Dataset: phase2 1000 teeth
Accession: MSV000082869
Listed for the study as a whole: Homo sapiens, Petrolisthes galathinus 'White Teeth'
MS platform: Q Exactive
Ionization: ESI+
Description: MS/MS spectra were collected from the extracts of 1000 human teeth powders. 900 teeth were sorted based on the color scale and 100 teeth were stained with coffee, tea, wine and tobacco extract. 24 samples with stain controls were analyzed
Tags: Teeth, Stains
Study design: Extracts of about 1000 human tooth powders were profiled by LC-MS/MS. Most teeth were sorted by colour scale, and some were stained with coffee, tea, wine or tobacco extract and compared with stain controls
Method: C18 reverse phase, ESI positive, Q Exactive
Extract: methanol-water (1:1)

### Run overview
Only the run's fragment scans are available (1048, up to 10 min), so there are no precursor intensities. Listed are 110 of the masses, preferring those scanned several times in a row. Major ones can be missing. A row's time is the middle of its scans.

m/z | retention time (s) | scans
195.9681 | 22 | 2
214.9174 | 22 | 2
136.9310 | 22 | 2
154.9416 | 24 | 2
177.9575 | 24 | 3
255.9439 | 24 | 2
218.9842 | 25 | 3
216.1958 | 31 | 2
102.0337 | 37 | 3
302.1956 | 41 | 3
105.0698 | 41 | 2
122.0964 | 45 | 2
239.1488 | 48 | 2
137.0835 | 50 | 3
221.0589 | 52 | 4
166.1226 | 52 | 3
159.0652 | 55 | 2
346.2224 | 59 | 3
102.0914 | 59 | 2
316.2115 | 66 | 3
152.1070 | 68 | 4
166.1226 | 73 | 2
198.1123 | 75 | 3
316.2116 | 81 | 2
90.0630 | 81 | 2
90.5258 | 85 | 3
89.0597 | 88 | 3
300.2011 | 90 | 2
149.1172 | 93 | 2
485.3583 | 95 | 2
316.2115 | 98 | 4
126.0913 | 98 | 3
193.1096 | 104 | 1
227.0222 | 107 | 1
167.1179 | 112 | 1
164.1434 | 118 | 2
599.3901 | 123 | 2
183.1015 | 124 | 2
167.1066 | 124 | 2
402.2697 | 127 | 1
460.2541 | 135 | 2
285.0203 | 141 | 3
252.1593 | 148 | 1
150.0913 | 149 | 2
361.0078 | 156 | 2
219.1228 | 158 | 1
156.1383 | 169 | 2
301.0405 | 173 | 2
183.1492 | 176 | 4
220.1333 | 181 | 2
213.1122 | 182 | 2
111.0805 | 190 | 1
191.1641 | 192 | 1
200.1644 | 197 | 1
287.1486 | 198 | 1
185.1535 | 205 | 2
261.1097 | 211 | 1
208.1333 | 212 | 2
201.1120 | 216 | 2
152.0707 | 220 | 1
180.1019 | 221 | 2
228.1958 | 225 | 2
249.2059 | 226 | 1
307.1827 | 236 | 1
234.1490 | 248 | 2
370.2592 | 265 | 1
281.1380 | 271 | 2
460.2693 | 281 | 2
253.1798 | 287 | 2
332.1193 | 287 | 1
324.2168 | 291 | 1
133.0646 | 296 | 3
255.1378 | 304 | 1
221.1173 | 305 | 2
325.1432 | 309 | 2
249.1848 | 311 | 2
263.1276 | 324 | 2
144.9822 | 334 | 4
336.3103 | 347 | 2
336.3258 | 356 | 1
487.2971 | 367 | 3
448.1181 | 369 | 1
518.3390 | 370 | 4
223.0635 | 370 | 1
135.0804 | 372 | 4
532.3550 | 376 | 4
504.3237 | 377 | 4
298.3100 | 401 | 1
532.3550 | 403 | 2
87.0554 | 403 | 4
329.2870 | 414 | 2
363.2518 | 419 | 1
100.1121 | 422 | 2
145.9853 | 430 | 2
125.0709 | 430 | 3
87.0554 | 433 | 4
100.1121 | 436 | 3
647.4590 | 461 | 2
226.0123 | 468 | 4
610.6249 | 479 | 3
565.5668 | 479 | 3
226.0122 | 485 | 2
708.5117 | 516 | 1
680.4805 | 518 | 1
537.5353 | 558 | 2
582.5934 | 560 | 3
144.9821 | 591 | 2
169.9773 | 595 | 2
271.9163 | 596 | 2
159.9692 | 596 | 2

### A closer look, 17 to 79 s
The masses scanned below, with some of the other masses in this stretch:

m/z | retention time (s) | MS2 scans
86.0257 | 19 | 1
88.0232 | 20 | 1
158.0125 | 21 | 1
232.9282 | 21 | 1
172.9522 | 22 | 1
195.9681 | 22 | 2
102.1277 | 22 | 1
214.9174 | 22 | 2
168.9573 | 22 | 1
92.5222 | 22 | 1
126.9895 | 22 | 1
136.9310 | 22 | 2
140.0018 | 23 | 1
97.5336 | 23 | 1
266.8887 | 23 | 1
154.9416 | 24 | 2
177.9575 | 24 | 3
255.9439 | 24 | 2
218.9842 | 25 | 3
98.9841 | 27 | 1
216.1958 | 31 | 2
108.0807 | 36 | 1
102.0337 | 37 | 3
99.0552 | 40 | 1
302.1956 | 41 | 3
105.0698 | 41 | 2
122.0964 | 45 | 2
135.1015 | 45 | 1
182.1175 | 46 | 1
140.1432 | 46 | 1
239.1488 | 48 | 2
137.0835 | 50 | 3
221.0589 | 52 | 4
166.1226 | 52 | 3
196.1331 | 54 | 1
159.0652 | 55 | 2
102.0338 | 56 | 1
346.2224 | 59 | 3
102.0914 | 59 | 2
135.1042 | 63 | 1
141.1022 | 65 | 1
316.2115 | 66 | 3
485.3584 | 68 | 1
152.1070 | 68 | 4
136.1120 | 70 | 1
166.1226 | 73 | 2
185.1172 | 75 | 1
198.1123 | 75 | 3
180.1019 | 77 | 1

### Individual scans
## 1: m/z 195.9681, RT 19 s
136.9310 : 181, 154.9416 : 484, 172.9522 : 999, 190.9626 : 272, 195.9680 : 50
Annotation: Likely inorganic or metal-containing ion.

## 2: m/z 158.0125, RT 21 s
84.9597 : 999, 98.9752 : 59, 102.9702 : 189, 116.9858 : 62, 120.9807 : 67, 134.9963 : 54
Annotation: Probably not a sample metabolite as such: calcium adduct ion, CaC4H8NO3+.

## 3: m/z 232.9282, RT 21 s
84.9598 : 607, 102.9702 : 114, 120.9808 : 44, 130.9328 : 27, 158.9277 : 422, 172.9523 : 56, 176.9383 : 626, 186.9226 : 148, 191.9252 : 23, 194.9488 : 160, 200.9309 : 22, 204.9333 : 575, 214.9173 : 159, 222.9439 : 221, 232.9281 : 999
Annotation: Likely inorganic or metal-containing ion.

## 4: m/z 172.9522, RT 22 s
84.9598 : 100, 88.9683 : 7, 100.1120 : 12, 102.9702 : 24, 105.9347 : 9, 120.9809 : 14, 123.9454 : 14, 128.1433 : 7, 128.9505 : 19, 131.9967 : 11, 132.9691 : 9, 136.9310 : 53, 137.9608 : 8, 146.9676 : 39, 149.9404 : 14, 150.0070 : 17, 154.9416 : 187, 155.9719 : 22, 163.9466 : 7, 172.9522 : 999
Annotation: Likely inorganic or metal-containing ion.

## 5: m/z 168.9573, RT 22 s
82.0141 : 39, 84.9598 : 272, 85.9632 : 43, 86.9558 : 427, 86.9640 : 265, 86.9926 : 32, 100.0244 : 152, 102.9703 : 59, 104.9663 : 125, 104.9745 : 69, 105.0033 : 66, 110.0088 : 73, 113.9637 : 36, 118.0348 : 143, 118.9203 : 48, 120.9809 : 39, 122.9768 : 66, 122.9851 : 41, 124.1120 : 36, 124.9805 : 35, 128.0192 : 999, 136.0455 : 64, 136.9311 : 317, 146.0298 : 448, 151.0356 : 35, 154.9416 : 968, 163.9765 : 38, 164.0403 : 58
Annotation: Likely inorganic or metal-containing ion.

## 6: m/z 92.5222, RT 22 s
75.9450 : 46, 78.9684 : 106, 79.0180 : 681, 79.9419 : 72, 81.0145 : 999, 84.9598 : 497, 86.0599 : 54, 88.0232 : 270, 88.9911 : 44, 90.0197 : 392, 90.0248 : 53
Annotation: No confident formula. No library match.

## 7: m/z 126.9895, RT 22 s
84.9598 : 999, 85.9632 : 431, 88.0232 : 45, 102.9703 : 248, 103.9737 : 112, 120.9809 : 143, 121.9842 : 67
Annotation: Likely inorganic or metal-containing ion.

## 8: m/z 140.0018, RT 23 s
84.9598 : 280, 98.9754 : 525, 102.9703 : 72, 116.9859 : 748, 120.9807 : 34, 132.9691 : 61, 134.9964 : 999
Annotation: Likely inorganic or metal-containing ion.

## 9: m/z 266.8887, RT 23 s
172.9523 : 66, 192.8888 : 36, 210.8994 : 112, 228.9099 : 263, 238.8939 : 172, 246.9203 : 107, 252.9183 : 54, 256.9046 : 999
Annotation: Likely inorganic or metal-containing ion.

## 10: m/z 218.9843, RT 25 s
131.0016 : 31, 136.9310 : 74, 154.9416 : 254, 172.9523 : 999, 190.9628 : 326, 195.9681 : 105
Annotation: Likely inorganic or metal-containing ion.

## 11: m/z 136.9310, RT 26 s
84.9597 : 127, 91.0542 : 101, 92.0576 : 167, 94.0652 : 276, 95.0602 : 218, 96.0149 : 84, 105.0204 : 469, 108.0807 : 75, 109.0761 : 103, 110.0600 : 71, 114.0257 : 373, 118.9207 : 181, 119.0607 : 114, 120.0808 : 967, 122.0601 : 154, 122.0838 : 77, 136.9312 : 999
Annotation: Losses from the precursor: H2O to 118.9207. No confident formula. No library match.

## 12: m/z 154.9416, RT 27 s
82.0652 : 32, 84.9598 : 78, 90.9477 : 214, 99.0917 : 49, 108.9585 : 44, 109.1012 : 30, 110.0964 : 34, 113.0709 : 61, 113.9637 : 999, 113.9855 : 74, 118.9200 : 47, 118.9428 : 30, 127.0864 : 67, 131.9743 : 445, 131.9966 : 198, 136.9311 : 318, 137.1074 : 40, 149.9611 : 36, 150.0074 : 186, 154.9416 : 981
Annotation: Losses from the precursor: H2O to 136.9311. No confident formula. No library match.

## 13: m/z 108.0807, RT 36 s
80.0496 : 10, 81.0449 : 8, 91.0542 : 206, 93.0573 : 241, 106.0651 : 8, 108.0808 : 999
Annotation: Ion C7H10N+, likely [M+H]+ of C7H9N; structure open. Class: Benzene and substituted derivatives.
Ranked candidates for C7H9N [M+H]+:
0.17 o-Toluidine, Cc1ccccc1N
0.13 4-Methylaniline, Cc1ccc(N)cc1
0.70 other
Fragment ions:
80.0496 = C5H6N+ (C2H4 lost)
91.0542 = C7H7+ (NH3 lost)
93.0573 = C6H7N+•
108.0808 = C7H10N+ (precursor)

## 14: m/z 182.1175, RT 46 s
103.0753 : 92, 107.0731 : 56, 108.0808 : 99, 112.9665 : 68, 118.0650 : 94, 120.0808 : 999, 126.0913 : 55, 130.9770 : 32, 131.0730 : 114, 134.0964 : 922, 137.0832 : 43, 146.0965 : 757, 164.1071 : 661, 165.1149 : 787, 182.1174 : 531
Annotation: Ion C10H16NO2+, likely [M+H]+ of C10H15NO2; structure open.
Fragment ions:
103.0753 = C5H11O2+ (C5H5N lost)
108.0808 = C7H10N+ (C3H6O2 lost)
118.0650 = C8H8N+
120.0808 = C8H10N+ (C2H6O2 lost)
126.0913 = C7H12NO+ (C3H4O lost)
131.0730 = C9H9N+•
134.0964 = C9H12N+ (CH4O2 lost)
146.0965 = C10H12N+ (2 H2O lost)
164.1071 = C10H14NO+ (H2O lost)
165.1149 = C10H15NO+•
182.1174 = C10H16NO2+ (precursor)

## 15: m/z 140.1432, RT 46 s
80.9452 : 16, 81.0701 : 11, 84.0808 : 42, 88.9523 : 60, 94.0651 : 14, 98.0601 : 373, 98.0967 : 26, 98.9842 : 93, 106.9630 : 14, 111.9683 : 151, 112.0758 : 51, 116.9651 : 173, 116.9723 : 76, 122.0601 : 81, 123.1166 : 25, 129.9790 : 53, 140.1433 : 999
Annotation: Losses from the precursor: C4H8 to 84.0808. Small ions: 123.1166 C9H15+, 98.0967 C6H12N+, 84.0808 C5H10N+. No confident formula. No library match.

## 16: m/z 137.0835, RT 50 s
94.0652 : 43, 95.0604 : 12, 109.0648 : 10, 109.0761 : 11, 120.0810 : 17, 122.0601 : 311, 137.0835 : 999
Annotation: Small ions: 122.0601 C7H8NO+, 120.0810 C8H10N+, 94.0652 C6H8N+. No confident formula. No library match.

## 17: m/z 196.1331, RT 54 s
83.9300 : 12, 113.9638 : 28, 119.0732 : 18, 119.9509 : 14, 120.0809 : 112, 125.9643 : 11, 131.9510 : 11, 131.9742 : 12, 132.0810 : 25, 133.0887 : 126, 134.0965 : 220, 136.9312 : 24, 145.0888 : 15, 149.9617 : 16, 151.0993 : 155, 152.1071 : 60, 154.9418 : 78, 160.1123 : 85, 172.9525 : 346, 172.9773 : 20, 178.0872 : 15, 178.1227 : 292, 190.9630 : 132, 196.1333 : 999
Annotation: Composition C11H18NO2+; not identified further. Class: Benzene and substituted derivatives.
Fragment ions:
120.0809 = C8H10N+ (C3H8O2 lost)
132.0810 = C9H10N+
134.0965 = C9H12N+ (C2H6O2 lost)
151.0993 = C9H13NO+•
152.1071 = C9H14NO+ (C2H4O lost)
160.1123 = C11H14N+ (2 H2O lost)
178.1227 = C11H16NO+ (H2O lost)
196.1333 = C11H18NO2+ (precursor)

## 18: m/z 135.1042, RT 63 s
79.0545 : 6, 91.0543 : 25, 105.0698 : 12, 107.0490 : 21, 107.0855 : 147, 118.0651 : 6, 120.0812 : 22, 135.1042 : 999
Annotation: Small ions: 120.0812 C8H10N+, 107.0855 C8H11+, 105.0698 C8H9+, 91.0543 C7H7+. Commonly read as 120.0812 (phenylalanine immonium), 91.0543 (benzyl or tropylium), though other structures fit. No confident formula. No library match.

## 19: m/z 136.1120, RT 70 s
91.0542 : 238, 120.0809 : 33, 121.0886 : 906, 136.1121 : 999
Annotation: Composition C9H14N+; not identified further.
Fragment ions:
91.0542 = C7H7+ (C2H7N lost)
121.0886 = C8H11N+•
136.1121 = C9H14N+ (precursor)

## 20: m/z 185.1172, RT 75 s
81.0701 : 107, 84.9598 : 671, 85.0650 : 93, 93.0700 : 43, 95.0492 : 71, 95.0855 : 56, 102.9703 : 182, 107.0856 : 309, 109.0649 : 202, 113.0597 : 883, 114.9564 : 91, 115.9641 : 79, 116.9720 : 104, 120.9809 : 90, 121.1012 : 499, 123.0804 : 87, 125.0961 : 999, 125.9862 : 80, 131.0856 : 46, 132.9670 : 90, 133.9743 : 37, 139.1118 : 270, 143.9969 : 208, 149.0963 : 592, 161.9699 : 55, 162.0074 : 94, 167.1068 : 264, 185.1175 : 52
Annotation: Ion C10H17O3+, likely [M+H]+ of C10H16O3; structure open.
Fragment ions:
81.0701 = C6H9+
85.0650 = C5H9O+
93.0700 = C7H9+ (C3H8O3 lost)
95.0492 = C6H7O+ (C4H10O2 lost)
95.0855 = C7H11+ (C3H6O3 lost)
107.0856 = C8H11+ (C2H6O3 lost)
109.0649 = C7H9O+ (C3H8O2 lost)
113.0597 = C6H9O2+ (C4H8O lost)
121.1012 = C9H13+ (CH2O2 + H2O lost)
123.0804 = C8H11O+ (C2H6O2 lost)
125.0961 = C8H13O+ (C2H4O2 lost)
131.0856 = C10H11+ (3 H2O lost)
139.1118 = C9H15O+ (CH2O2 lost)
149.0963 = C10H13O+ (2 H2O lost)
167.1068 = C10H15O2+ (H2O lost)
185.1175 = C10H17O3+ (precursor)

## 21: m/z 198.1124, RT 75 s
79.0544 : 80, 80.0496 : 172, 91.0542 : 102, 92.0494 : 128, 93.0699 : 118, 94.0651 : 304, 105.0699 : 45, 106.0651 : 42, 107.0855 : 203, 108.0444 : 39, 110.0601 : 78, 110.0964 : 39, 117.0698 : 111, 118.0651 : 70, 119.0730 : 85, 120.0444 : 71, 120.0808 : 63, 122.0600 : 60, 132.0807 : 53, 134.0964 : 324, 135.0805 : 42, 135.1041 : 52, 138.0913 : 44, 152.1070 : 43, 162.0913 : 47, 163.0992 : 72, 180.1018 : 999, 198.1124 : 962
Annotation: Ion C10H16NO3+, likely [M+H]+ of C10H15NO3; structure open.
Fragment ions:
79.0544 = C6H7+
80.0496 = C5H6N+
91.0542 = C7H7+
92.0494 = C6H6N+
93.0699 = C7H9+
94.0651 = C6H8N+
105.0699 = C8H9+ (C2H7NO3 lost)
106.0651 = C7H8N+ (C3H8O3 lost)
107.0855 = C8H11+ (C2H5NO3 lost)
110.0601 = C6H8NO+ (C4H8O2 lost)
117.0698 = C9H9+
118.0651 = C8H8N+
120.0444 = C7H6NO+
120.0808 = C8H10N+ (C2H6O3 lost)
122.0600 = C7H8NO+ (C3H8O2 lost)
132.0807 = C9H10N+
134.0964 = C9H12N+ (CH2O2 + H2O lost)
135.0805 = C9H11O+ (CH5NO2 lost)
138.0913 = C8H12NO+ (C2H4O2 lost)
152.1070 = C9H14NO+ (CH2O2 lost)
162.0913 = C10H12NO+ (2 H2O lost)
180.1018 = C10H14NO2+ (H2O lost)
198.1124 = C10H16NO3+ (precursor)

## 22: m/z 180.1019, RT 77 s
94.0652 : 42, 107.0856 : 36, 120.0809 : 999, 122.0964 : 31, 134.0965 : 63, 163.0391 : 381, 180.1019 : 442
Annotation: Appears at about the same time as scan 21, and together they fit one molecule, C10H15NO3, as [M+H]+ there and [M+H-H2O]+ here. The ion is then C10H14NO2+.
Fragment ions:
94.0652 = C6H8N+ (C4H6O2 lost)
120.0809 = C8H10N+ (C2H4O2 lost)
134.0965 = C9H12N+ (CH2O2 lost)
180.1019 = C10H14NO2+ (precursor)

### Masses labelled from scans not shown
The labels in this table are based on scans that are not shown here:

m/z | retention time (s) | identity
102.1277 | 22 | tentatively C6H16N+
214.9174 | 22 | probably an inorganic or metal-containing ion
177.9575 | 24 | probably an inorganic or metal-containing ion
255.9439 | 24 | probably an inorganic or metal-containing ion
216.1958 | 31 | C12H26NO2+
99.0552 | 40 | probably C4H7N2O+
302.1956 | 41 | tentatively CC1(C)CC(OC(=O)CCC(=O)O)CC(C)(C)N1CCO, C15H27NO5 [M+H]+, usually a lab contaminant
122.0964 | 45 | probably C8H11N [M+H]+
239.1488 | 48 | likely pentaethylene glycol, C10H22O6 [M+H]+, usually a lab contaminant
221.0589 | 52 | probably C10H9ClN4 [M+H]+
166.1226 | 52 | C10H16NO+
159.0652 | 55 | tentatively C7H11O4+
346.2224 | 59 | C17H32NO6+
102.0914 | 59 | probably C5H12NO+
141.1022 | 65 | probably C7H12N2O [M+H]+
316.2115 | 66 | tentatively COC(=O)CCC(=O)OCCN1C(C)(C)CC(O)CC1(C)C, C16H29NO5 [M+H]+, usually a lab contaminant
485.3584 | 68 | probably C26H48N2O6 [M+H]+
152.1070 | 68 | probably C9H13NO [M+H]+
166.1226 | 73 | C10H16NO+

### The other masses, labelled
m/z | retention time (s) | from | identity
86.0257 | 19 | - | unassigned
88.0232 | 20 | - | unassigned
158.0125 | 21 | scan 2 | probably a calcium adduct ion
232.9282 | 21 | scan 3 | probably an inorganic or metal-containing ion
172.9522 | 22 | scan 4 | probably an inorganic or metal-containing ion
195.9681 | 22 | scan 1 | probably an inorganic or metal-containing ion
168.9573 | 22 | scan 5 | probably an inorganic or metal-containing ion
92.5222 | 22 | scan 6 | unassigned
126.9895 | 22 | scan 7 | probably an inorganic or metal-containing ion
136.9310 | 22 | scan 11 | unassigned
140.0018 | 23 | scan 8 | probably an inorganic or metal-containing ion
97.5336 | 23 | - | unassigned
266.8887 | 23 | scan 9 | probably an inorganic or metal-containing ion
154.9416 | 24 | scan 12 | unassigned
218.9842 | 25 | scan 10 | probably an inorganic or metal-containing ion
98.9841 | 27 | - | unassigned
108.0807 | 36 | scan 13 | probably C7H9N [M+H]+
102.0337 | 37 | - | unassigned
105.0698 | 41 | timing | probably [M+H-NH3]+ of the molecule that gives 122.0964 (C8H11N)
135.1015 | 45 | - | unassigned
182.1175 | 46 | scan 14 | probably C10H15NO2 [M+H]+
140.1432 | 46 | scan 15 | unassigned
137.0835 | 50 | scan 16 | unassigned
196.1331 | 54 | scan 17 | C11H18NO2+
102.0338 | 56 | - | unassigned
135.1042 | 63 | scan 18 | unassigned
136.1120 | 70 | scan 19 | C9H14N+
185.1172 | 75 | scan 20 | probably C10H16O3 [M+H]+
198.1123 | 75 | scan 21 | probably C10H15NO3 [M+H]+
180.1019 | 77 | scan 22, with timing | probably [M+H-H2O]+ of the molecule that gives 198.1123 (C10H15NO3)

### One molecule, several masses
- At 45 s, 2 masses probably come from one molecule, C8H11N: 122.0964 [M+H]+ and 105.0698 [M+H-NH3]+.
- At 75 s, 2 masses probably come from one molecule, C10H15NO3: 198.1123 [M+H]+ and 180.1019 [M+H-H2O]+.